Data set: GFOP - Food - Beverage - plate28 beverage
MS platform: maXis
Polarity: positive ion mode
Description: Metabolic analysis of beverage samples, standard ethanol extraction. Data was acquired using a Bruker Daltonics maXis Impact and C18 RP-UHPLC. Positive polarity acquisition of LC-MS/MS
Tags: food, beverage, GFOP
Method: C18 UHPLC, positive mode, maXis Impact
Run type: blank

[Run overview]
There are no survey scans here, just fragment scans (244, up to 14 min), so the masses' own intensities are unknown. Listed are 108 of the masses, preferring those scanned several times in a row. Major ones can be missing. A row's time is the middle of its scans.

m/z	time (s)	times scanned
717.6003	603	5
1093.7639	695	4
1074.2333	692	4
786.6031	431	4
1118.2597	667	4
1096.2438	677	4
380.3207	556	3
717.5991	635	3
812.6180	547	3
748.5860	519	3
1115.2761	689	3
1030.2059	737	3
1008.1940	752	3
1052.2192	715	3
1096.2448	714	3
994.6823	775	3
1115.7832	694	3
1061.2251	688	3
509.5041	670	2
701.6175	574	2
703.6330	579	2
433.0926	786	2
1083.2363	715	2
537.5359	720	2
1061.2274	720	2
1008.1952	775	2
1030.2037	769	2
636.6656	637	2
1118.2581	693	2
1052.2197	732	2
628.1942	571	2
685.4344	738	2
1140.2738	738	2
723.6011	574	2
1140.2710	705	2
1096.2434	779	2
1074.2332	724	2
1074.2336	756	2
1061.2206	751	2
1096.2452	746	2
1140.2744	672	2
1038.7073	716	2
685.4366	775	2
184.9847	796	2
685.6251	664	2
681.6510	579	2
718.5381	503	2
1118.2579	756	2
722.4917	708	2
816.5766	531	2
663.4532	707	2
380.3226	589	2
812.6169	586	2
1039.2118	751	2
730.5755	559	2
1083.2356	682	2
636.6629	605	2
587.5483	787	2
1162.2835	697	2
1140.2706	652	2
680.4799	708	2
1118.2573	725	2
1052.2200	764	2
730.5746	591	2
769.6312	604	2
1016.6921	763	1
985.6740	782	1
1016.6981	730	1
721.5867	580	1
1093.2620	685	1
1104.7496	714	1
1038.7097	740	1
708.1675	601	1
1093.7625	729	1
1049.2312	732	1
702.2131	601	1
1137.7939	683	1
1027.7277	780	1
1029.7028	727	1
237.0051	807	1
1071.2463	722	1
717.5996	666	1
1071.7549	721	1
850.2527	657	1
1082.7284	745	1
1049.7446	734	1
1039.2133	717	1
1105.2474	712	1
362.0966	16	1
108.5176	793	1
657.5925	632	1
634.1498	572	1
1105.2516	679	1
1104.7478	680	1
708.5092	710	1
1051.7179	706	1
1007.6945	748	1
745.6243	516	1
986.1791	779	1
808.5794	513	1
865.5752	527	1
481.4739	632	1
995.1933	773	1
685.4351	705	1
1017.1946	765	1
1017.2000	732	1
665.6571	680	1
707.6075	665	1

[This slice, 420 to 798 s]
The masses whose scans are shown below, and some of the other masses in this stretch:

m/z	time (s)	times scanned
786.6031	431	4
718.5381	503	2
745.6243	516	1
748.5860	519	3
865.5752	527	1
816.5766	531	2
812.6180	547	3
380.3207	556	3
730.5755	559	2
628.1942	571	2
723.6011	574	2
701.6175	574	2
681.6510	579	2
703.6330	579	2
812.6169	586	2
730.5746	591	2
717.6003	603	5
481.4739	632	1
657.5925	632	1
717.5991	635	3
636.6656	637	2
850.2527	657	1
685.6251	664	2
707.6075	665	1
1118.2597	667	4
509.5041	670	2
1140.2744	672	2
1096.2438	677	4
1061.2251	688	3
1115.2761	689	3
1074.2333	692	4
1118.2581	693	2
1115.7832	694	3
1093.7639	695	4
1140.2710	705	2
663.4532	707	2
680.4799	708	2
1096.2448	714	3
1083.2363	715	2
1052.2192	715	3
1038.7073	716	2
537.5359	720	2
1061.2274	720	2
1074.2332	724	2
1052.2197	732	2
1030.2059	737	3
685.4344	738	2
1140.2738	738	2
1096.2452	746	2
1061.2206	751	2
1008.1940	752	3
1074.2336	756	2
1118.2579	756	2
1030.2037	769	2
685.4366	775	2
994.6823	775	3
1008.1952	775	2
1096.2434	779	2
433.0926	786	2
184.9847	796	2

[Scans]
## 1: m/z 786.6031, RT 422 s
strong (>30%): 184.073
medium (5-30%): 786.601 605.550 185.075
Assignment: Lipid: PC 36:2 (C44H84NO8P, [M+H]+).
Peak assignments:
  184.073 C5H15NO4P+
  605.550 C39H73O4+
  786.601 precursor

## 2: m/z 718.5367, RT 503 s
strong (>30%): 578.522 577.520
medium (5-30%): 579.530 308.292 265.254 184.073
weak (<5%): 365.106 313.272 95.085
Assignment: The ion is C39H77NO8P+.
Peak assignments:
  95.085 C7H11+
  184.073 C5H15NO4P+
  265.254 C18H33O+
  313.272 C19H37O3+
  577.520 C37H69O4+

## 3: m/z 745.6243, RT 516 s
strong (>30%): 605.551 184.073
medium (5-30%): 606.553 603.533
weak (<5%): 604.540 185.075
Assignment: [M+H]+ of SM 37:1;O2, C42H85N2O6P (rule-based lipid annotation).
Peak assignments:
  184.073 C5H15NO4P+

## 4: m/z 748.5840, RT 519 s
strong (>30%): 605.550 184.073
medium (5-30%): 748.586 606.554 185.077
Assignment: Lipid: PC 33:0 (C41H82NO8P, [M+H]+). Sum composition; the individual chains are not resolved.
Peak assignments:
  184.073 C5H15NO4P+
  605.550 C39H73O4+
  748.586 precursor

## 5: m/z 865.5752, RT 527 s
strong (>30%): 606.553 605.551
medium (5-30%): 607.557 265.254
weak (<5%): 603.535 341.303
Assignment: Likely formula C45H85O13P ([M+H]+, ion C45H86O13P+).
Peak assignments:
  265.254 C18H33O+
  603.535 C39H71O4+
  605.551 C39H73O4+

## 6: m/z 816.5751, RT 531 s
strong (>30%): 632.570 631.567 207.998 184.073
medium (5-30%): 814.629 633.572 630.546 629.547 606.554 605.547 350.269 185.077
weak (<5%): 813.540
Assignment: Lipid: PS 38:2 (C44H82NO10P, [M+H]+).
Peak assignments:
  350.269 C21H36NO3+
  630.546 C40H72NO4+
  631.567 C41H75O4+

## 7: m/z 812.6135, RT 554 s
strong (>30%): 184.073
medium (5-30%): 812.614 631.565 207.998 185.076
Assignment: Likely formula C46H86NO8P ([M+H]+, ion C46H87NO8P+).
Peak assignments:
  184.073 C5H15NO4P+
  631.565 C41H75O4+
  812.614 precursor

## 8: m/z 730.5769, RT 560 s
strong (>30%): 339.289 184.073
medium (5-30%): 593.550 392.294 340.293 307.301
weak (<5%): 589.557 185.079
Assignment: The ion is C41H81NO7P+.
Peak assignments:
  184.073 C5H15NO4P+
  307.301 C21H39O+
  339.289 C21H39O3+
  589.557 C39H73O3+
  593.550 C38H73O4+

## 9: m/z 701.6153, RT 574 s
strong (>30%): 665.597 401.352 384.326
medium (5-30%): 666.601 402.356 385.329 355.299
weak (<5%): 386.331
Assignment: Ion formula probably C44H81N2O4+.
Ranked candidates for C44H80N2O4 [M+H]+:
  28% CCCCCCC(O)CCCCCCCCCCC(=O)NCc1cccc(CNC(=O)CCCCCCCCCCC(O)CCCCCC)c1
  17% CCCCCCC(O)CCCCCCCCCCC(=O)NCc1ccc(CNC(=O)CCCCCCCCCCC(O)CCCCCC)cc1
  3% CCCCCCCC(O)CCCCCCCCCC(=O)NCc1cccc(CNC(=O)CCCCCCCCCC(O)CCCCCCC)c1
  52% other
Peak assignments:
  355.299 C25H39O+
  384.326 C26H42NO+
  401.352 C26H45N2O+
  665.597 C44H77N2O2+

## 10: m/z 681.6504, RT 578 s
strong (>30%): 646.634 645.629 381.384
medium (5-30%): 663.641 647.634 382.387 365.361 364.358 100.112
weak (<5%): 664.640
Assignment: Tentatively CCCCCCC(O)CCCCCCCCCCC(=O)NCCCCCCNC(=O)CCCCCCCCCCC(O)CCCCCC or a related isomer (C42H84N2O4, [M+H]+).
Peak assignments:
  100.112 C6H14N+
  364.358 C24H46NO+
  381.384 C24H49N2O+
  645.629 C42H81N2O2+
  663.641 C42H83N2O3+

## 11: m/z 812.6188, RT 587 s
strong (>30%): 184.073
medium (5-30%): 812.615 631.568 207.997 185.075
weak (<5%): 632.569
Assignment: [M+H]+ of PC 38:3, C46H86NO8P (rule-based lipid annotation). Only the total of carbons and double bonds is known.
Peak assignments:
  184.073 C5H15NO4P+
  631.568 C41H75O4+
  812.615 precursor

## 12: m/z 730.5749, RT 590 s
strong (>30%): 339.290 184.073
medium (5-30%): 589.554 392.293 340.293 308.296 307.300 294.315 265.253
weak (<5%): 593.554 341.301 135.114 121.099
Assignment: The ion is C41H81NO7P+.
Peak assignments:
  184.073 C5H15NO4P+
  265.253 C18H33O+
  294.315 C20H40N+
  307.300 C21H39O+
  308.296 C20H38NO+
  339.290 C21H39O3+
  589.554 C39H73O3+
  593.554 C38H73O4+

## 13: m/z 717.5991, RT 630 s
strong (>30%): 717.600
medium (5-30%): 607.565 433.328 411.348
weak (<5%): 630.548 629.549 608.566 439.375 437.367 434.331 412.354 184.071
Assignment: Likely formula C43H82O6 ([M+Na]+, ion C43H82NaO6+).
Peak assignments:
  433.328 C25H46NaO4+
  439.375 C25H52NaO4+
  717.600 precursor

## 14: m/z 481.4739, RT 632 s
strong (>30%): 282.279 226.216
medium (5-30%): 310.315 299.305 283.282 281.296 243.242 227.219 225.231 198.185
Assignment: Likely formula C30H60N2O2 ([M+H]+, ion C30H61N2O2+).
Ranked candidates for C30H60N2O2 [M+H]+:
  18% CCCCCCCCCCCCCCCC(=O)NCCNC(=O)CCCCCCCCCCC (in silico)
  82% other
Peak assignments:
  198.185 C12H24NO+
  226.216 C14H28NO+
  243.242 C14H31N2O+
  281.296 C18H37N2+
  282.279 C18H36NO+
  299.305 C18H39N2O+

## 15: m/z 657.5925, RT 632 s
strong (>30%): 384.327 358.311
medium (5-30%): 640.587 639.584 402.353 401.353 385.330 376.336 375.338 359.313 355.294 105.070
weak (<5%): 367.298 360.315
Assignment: Ion formula probably C42H82KO2+. Another ion of the same compound would help confirm this. Some main peaks are unassigned, so the spectrum may be mixed.

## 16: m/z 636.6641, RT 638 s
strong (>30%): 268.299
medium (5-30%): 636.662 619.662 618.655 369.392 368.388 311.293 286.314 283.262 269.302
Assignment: The ion is C42H86NO2+.
Peak assignments:
  268.299 C18H38N+
  283.262 C18H35O2+
  311.293 C20H39O2+
  368.388 C24H50NO+
  618.655 C42H84NO+
  636.662 precursor

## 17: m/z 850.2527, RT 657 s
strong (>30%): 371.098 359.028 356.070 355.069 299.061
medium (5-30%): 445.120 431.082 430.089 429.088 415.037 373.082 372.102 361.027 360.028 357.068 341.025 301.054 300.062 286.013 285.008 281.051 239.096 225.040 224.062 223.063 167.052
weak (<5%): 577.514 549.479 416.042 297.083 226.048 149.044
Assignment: Likely siloxane background ion.

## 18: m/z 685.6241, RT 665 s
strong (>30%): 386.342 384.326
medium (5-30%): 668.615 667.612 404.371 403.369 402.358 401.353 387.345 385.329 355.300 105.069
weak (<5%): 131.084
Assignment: Ion formula probably C44H81N2O3+.
Ranked candidates for C44H80N2O3 [M+H]+:
  26% CCCCCCCCCCCCCCCCCC(=O)NCc1cccc(CNC(=O)CCCCCCCCCCC(O)CCCCCC)c1
  74% other
Peak assignments:
  105.069 C8H9+
  355.300 C25H39O+
  384.326 C26H42NO+
  386.342 C26H44NO+
  401.353 C26H45N2O+
  403.369 C26H47N2O+
  667.612 C44H79N2O2+

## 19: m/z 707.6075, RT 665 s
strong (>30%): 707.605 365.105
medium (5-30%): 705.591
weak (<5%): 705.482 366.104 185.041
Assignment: Ion formula probably C44H84ClN2S+. This scan alone may not settle the call.

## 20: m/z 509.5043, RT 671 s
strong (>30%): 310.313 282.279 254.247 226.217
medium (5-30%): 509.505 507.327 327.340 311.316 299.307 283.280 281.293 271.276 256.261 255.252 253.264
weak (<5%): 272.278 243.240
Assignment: Tentatively N-[2-(tetradecanoylamino)ethyl]hexadecanamide, CCCCCCCCCCCCCCCC(=O)NCCNC(=O)CCCCCCCCCCCCC or a related isomer (C32H64N2O2, [M+H]+). Likely class: Fatty Acyls.
Peak assignments:
  226.217 C14H28NO+
  253.264 C16H33N2+
  254.247 C16H32NO+
  271.276 C16H35N2O+
  282.279 C18H36NO+
  299.307 C18H39N2O+
  327.340 C20H43N2O+
  509.505 precursor

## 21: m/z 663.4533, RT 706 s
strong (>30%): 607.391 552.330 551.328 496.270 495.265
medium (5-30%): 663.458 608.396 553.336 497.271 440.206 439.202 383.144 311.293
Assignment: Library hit: Tris(2,4-di-tert-butylphenyl)phosphate; C42H63O4P; [M+H]+; CC(C)(C)c1ccc(OP(=O)(Oc2ccc(C(C)(C)C)cc2C(C)(C)C)Oc2ccc(C(C)(C)C)cc2C(C)(C)C)c(C(C)(C)C)c1.
Peak assignments:
  383.144 C22H24O4P+
  439.202 C26H32O4P+
  495.265 C30H40O4P+
  551.328 C34H48O4P+
  607.391 C38H56O4P+
  663.458 precursor

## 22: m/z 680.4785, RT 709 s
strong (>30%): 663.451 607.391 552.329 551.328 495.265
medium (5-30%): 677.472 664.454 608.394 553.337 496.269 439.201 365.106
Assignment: Elutes with scan 21, and together they fit one molecule, C42H63O4P, as [M+H]+ there and [M+NH4]+ here. That would make the ion C42H67NO4P+.
Peak assignments:
  439.201 C26H32O4P+
  495.265 C30H40O4P+
  551.328 C34H48O4P+
  607.391 C38H56O4P+
  663.451 C42H64O4P+
  664.454 C41H63NO4P+

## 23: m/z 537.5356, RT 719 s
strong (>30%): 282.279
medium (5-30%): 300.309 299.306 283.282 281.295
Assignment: Tentatively N-[2-(hexadecanoylamino)ethyl]hexadecanamide, CCCCCCCCCCCCCCCC(=O)NCCNC(=O)CCCCCCCCCCCCCCC or a related isomer (C34H68N2O2, [M+H]+).
Peak assignments:
  281.295 C18H37N2+
  282.279 C18H36NO+
  299.306 C18H39N2O+

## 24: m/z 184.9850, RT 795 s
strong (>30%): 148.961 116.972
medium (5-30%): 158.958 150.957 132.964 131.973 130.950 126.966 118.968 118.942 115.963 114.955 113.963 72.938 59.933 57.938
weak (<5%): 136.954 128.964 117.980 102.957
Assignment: Likely inorganic or metal-containing ion.

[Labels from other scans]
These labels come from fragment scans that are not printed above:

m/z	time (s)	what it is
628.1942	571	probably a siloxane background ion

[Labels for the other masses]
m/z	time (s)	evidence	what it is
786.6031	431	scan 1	PC 36:2, C44H84NO8P [M+H]+
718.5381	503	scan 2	C39H77NO8P+
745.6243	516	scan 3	SM 37:1;O2, C42H85N2O6P [M+H]+
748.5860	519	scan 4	PC 33:0, C41H82NO8P [M+H]+
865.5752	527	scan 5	probably C45H85O13P [M+H]+
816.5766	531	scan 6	PS 38:2, C44H82NO10P [M+H]+
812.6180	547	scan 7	probably C46H86NO8P [M+H]+
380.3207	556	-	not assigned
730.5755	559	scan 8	C41H81NO7P+
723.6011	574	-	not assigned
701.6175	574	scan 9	tentatively C44H81N2O4+
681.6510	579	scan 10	tentatively CCCCCCC(O)CCCCCCCCCCC(=O)NCCCCCCNC(=O)CCCCCCCCCCC(O)CCCCCC or an isomer, C42H84N2O4 [M+H]+, usually a lab contaminant
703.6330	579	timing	probably [M+Na]+ of the molecule that gives 681.6510 (C42H84N2O4), usually a lab contaminant
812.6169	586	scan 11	PC 38:3, C46H86NO8P [M+H]+
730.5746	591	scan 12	C41H81NO7P+
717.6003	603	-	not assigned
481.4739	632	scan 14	probably C30H60N2O2 [M+H]+
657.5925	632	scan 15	tentatively C42H82KO2+ (the spectrum may be mixed)
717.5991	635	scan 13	probably C43H82O6 [M+Na]+
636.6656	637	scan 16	C42H86NO2+
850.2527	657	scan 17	probably a siloxane background ion
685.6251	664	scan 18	tentatively C44H81N2O3+
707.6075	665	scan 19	tentatively C44H84ClN2S+
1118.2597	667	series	likely a PEG-type polymer or detergent, in a series 44.026 Da apart in neutral mass
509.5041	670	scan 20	tentatively N-[2-(tetradecanoylamino)ethyl]hexadecanamide or an isomer, C32H64N2O2 [M+H]+, usually a lab contaminant
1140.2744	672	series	likely a PEG-type polymer or detergent, in a series 44.026 Da apart in neutral mass
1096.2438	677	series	likely a PEG-type polymer or detergent, in a series 44.026 Da apart in neutral mass
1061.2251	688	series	likely a PEG-type polymer or detergent, in a series 44.026 Da apart in neutral mass
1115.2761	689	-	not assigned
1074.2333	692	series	likely a PEG-type polymer or detergent, in a series 44.026 Da apart in neutral mass
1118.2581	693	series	likely a PEG-type polymer or detergent, in a series 44.026 Da apart in neutral mass
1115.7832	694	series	likely a PEG-type polymer or detergent, in a series 44.026 Da apart in neutral mass
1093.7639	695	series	likely a PEG-type polymer or detergent, in a series 44.026 Da apart in neutral mass
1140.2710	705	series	likely a PEG-type polymer or detergent, in a series 44.026 Da apart in neutral mass
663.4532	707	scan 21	putatively Tris(2,4-di-tert-butylphenyl)phosphate, C42H63O4P [M+H]+, usually a lab contaminant
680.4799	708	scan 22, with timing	probably [M+NH4]+ of the molecule that gives 663.4532 (putatively Tris(2,4-di-tert-butylphenyl)phosphate), usually a lab contaminant
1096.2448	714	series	likely a PEG-type polymer or detergent, in a series 44.026 Da apart in neutral mass
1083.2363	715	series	likely a PEG-type polymer or detergent, in a series 44.026 Da apart in neutral mass
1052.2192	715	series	likely a PEG-type polymer or detergent, in a series 44.026 Da apart in neutral mass
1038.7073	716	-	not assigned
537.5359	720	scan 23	tentatively N-[2-(hexadecanoylamino)ethyl]hexadecanamide or an isomer, C34H68N2O2 [M+H]+, usually a lab contaminant
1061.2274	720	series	likely a PEG-type polymer or detergent, in a series 44.026 Da apart in neutral mass
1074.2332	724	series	likely a PEG-type polymer or detergent, in a series 44.026 Da apart in neutral mass
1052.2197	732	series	likely a PEG-type polymer or detergent, in a series 44.026 Da apart in neutral mass
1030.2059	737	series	likely a PEG-type polymer or detergent, in a series 44.026 Da apart in neutral mass
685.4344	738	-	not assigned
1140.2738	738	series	likely a PEG-type polymer or detergent, in a series 44.026 Da apart in neutral mass
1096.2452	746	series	likely a PEG-type polymer or detergent, in a series 44.026 Da apart in neutral mass
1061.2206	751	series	likely a PEG-type polymer or detergent, in a series 44.026 Da apart in neutral mass
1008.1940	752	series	likely a PEG-type polymer or detergent, in a series 44.026 Da apart in neutral mass
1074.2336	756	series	likely a PEG-type polymer or detergent, in a series 44.026 Da apart in neutral mass
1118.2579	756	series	likely a PEG-type polymer or detergent, in a series 44.026 Da apart in neutral mass
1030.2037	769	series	likely a PEG-type polymer or detergent, in a series 44.026 Da apart in neutral mass
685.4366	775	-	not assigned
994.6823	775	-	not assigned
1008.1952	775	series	likely a PEG-type polymer or detergent, in a series 44.026 Da apart in neutral mass
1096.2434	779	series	likely a PEG-type polymer or detergent, in a series 44.026 Da apart in neutral mass
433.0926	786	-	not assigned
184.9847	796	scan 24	probably an inorganic or metal-containing ion

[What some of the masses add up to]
- At 579 s, 2 masses probably come from one molecule, tentatively CCCCCCC(O)CCCCCCCCCCC(=O)NCCCCCCNC(=O)CCCCCCCCCCC(O)CCCCCC or an isomer (C42H84N2O4), usually a lab contaminant: 681.6510 [M+H]+ and 703.6330 [M+Na]+.
- At 707 s, 2 masses probably come from one molecule, putatively Tris(2,4-di-tert-butylphenyl)phosphate (C42H63O4P), usually a lab contaminant: 663.4532 [M+H]+ and 680.4799 [M+NH4]+.